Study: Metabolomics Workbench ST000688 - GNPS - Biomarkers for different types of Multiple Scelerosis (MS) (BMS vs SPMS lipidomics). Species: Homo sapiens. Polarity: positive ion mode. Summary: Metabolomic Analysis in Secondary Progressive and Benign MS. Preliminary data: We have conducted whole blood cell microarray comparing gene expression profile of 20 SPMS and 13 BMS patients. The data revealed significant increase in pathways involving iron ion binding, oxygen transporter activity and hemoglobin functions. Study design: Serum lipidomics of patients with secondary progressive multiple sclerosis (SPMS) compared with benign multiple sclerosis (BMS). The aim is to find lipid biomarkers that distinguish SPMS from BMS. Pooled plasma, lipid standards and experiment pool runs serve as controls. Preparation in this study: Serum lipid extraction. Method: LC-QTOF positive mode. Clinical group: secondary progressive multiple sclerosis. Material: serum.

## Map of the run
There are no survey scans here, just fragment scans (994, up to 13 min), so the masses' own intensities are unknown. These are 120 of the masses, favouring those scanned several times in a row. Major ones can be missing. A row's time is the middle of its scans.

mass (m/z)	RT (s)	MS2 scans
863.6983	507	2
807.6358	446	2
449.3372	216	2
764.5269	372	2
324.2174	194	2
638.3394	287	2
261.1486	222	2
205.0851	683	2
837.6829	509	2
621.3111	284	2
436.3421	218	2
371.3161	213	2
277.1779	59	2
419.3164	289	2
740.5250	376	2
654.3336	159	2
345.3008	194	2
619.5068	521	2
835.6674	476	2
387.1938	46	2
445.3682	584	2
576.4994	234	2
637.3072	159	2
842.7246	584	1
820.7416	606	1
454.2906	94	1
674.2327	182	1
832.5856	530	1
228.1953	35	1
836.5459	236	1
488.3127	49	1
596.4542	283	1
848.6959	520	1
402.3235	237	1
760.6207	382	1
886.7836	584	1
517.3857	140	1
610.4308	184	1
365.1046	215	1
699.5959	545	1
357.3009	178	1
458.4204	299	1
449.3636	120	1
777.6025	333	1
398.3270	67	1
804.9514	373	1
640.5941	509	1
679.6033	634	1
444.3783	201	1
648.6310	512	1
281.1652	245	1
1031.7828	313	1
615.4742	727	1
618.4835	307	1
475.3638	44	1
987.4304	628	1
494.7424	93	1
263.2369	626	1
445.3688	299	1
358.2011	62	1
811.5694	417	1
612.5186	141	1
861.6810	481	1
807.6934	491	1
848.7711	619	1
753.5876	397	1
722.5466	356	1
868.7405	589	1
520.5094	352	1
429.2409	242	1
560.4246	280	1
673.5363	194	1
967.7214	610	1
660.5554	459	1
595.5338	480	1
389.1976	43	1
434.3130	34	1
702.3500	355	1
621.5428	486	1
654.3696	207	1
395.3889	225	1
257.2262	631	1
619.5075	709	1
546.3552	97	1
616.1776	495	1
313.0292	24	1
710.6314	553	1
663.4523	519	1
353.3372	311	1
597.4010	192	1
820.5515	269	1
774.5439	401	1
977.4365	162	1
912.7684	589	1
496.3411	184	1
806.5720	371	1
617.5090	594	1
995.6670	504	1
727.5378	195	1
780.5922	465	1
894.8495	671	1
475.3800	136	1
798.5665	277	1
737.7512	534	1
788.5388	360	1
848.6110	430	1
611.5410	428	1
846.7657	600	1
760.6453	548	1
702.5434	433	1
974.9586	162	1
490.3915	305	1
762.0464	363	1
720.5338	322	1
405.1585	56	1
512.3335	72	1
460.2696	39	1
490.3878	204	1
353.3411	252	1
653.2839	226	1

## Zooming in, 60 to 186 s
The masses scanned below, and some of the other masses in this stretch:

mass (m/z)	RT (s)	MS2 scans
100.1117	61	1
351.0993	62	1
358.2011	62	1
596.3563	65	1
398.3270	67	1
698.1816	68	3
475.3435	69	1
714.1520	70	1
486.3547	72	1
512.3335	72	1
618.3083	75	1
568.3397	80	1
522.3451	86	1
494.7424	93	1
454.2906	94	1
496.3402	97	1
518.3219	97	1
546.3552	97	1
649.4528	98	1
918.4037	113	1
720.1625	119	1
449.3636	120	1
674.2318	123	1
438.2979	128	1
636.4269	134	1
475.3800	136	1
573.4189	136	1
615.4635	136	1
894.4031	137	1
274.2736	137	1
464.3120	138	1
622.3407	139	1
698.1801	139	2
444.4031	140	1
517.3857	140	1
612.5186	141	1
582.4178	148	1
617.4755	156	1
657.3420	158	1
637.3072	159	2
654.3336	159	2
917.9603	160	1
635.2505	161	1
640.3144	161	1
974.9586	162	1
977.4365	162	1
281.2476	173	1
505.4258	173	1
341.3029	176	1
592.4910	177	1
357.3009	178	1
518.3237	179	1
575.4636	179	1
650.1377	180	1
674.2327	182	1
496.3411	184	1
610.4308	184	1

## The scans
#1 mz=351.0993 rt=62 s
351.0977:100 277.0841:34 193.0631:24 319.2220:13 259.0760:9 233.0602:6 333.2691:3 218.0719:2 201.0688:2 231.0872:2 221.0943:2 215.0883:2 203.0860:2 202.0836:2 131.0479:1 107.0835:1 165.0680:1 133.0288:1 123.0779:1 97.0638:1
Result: Ion formula probably C19H20KO4+. Another ion of the same compound would help confirm this.

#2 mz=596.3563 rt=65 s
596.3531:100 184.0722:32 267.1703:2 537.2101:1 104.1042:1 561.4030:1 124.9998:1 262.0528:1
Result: Tentative formulas, best first: C28H55NO10P+ 0.17.

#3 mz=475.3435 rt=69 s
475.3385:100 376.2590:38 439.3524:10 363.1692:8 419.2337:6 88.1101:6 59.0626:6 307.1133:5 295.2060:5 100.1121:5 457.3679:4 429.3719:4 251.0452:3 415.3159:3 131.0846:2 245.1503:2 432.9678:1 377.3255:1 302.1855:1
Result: Small ions: 131.0846 C10H11+, 100.1121 C6H14N+.

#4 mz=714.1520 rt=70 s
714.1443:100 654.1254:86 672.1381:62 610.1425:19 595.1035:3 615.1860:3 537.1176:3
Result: Losses from the precursor: C2H2O to 672.1381, C2H4O2 to 654.1254.

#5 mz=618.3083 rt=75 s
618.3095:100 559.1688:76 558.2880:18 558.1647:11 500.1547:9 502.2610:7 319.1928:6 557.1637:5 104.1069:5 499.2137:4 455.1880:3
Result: Losses from the precursor: C2H4O2 to 558.2880. Small ions: 104.1069 C5H14NO+.

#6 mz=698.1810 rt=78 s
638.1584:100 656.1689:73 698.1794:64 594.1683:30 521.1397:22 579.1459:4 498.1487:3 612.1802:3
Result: Losses from the precursor: C2H2O to 656.1689, C2H4O2 to 638.1584.

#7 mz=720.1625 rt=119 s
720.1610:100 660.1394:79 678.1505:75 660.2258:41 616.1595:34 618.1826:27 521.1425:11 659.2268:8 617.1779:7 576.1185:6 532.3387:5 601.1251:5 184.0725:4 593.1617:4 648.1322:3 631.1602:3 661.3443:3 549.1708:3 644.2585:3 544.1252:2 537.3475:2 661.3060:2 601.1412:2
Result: Losses from the precursor: C2H2O to 678.1505, C2H4O2 to 660.1394.

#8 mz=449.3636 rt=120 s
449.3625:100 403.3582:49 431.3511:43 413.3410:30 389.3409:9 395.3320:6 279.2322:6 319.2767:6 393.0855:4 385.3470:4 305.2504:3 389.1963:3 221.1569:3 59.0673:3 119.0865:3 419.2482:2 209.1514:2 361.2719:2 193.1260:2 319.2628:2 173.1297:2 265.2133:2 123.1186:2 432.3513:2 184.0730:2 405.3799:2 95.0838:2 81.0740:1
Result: Losses from the precursor: H2O to 431.3511, 2 H2O to 413.3410, CH2O2 to 403.3582, C2H4O2 to 389.3409. Composition C28H49O4+; not identified further. A better scan would help confirm this.
Possible structures for C28H48O4 [M+H]+ (probability): 0.11 Typhasterol, CC(C)C(C)C(O)C(O)C(C)C1CCC2C3CC(=O)C4CC(O)CCC4(C)C3CCC12C; 0.07 C=C(CCC(C)C1CCC2C3CC(O)C4(O)CC(O)CCC4(CO)C3CCC12C)C(C)C; 0.06 CC(C)CCCC(C)C1CCC2C(CC(=O)O)C(C3(C)CCC(O)CC3=O)CCC2(C)C1; 0.76 none of these

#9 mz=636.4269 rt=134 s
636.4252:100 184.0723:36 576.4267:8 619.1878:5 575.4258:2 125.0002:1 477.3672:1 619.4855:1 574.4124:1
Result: C32H63NO9P+; most likely C32H62NO9P as [M+H]+. No structure assigned.

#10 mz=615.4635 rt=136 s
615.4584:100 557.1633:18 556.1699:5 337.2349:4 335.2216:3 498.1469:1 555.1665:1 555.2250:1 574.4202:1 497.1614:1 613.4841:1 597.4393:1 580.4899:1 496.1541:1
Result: Ion formula probably C36H64NaO6+. Another ion of the same compound would help confirm this.

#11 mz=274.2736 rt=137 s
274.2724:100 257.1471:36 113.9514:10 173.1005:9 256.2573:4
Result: Ion formula probably C16H36NO2+.

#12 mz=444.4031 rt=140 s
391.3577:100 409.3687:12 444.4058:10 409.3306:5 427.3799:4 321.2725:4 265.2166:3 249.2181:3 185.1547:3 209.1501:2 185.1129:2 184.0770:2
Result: Tentative formulas, best first: C26H54NO4+ 0.76.

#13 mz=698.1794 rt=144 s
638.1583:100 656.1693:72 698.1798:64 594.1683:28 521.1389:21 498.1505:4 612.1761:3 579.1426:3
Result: Losses from the precursor: C2H2O to 656.1693, C2H4O2 to 638.1583.

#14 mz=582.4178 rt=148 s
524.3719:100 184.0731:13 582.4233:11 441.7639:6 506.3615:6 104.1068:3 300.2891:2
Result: Tentative formulas, best first: C36H56NO5+ 0.24.

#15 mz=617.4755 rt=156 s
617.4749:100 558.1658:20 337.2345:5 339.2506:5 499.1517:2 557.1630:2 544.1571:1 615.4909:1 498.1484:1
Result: Composition C36H66NaO6+; not identified further. Another ion of the same compound would help confirm this.

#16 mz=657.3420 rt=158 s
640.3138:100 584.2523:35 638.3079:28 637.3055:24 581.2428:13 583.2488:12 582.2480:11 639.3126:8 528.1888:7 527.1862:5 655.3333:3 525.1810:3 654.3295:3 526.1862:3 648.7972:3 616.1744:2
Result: Losses from the precursor: NH3 to 640.3138. Tentative formulas, best first: C41H45N4O4+ 0.17; C38H46FN4O5+ 0.09.

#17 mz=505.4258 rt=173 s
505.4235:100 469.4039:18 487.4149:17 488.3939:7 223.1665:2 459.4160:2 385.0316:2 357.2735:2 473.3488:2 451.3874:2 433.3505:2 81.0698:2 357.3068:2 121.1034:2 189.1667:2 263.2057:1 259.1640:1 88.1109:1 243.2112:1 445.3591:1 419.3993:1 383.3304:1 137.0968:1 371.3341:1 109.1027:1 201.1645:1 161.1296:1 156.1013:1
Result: Losses from the precursor: H2O to 487.4149, 2 H2O to 469.4039. Ion formula probably C32H57O4+.

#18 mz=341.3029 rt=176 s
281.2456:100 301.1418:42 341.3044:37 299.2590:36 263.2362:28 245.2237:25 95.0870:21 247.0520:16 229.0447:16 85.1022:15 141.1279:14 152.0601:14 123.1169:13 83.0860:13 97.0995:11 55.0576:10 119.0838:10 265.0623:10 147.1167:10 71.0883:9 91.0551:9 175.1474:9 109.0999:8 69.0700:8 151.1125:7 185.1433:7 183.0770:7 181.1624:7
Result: Small ions: 141.1279 C9H17O+, 123.1169 C9H15+, 83.0860 C6H11+, 69.0700 C5H9+.

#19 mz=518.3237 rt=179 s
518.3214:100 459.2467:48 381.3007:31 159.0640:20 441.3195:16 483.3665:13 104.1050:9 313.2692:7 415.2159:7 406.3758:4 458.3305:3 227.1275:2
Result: Losses from the precursor: C3H9N to 459.2467. Probably LPC 16:0, C24H50NO7P, as [M+Na]+.

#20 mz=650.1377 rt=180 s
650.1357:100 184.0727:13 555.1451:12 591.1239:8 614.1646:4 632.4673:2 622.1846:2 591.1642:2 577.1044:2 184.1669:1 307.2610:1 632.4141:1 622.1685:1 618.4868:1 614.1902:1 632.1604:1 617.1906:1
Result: Tentative formulas, best first: C20H34N3O17P2+ 0.08.

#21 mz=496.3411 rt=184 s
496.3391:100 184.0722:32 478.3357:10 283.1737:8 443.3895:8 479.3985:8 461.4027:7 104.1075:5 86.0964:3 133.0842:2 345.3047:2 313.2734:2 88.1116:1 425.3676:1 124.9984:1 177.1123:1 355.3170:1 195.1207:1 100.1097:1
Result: Comes out with scan 19, and the two masses fit one molecule, C24H50NO7P, as [M+Na]+ there and [M+H]+ here. Lipid: LPC 16:0 (C24H50NO7P, [M+H]+).

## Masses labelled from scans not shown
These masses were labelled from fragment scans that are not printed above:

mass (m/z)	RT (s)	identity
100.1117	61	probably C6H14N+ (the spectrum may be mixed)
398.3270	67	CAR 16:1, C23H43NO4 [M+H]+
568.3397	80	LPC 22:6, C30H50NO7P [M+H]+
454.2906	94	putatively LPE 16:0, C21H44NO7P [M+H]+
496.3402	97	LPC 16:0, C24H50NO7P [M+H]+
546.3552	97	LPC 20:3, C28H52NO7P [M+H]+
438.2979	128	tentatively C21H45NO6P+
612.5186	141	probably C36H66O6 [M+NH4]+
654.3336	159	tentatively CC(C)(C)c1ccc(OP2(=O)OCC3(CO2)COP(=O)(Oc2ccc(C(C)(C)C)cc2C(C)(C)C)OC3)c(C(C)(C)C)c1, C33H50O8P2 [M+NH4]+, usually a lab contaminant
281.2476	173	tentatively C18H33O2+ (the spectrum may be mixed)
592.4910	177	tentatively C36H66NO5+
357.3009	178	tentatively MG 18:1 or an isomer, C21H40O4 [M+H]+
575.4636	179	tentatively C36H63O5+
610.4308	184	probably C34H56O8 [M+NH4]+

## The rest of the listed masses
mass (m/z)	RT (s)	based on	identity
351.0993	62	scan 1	tentatively C19H20KO4+
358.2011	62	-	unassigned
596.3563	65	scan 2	unassigned
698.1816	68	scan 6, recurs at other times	unassigned (perhaps background, or a peak's tail)
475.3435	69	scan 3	unassigned
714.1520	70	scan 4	unassigned
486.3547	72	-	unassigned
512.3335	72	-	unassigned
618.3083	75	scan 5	unassigned
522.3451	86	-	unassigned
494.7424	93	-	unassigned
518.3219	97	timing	probably [M+Na]+ of the molecule that gives 496.3402 (LPC 16:0)
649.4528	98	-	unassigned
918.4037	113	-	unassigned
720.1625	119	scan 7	unassigned
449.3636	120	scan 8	probably C28H49O4+
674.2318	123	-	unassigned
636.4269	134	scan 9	probably C32H62NO9P [M+H]+
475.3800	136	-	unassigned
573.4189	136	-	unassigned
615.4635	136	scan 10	tentatively C36H64NaO6+
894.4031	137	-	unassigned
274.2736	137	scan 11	tentatively C16H36NO2+
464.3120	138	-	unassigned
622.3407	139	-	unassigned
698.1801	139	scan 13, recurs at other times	unassigned (perhaps background, or a peak's tail)
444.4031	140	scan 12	unassigned
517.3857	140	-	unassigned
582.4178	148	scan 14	unassigned
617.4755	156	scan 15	probably C36H66NaO6+
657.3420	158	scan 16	unassigned
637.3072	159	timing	probably [M+H]+ of the molecule that gives 654.3336 (C33H50O8P2), usually a lab contaminant
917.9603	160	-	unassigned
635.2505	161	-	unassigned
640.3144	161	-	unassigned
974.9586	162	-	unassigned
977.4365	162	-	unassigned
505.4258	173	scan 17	tentatively C32H57O4+
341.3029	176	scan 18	unassigned
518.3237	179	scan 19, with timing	probably [M+Na]+ of the molecule that gives 496.3411 (LPC 16:0)
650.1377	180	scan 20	unassigned
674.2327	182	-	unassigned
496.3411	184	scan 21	LPC 16:0, C24H50NO7P [M+H]+

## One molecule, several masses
- At 97 s, 2 masses probably come from one molecule, LPC 16:0 (C24H50NO7P): 496.3402 [M+H]+ and 518.3219 [M+Na]+.
- At 159 s, 2 masses probably come from one molecule, tentatively CC(C)(C)c1ccc(OP2(=O)OCC3(CO2)COP(=O)(Oc2ccc(C(C)(C)C)cc2C(C)(C)C)OC3)c(C(C)(C)C)c1 (C33H50O8P2), usually a lab contaminant: 654.3336 [M+NH4]+ and 637.3072 [M+H]+.
- At 184 s, 2 masses probably come from one molecule, LPC 16:0 (C24H50NO7P): 496.3411 [M+H]+ and 518.3237 [M+Na]+.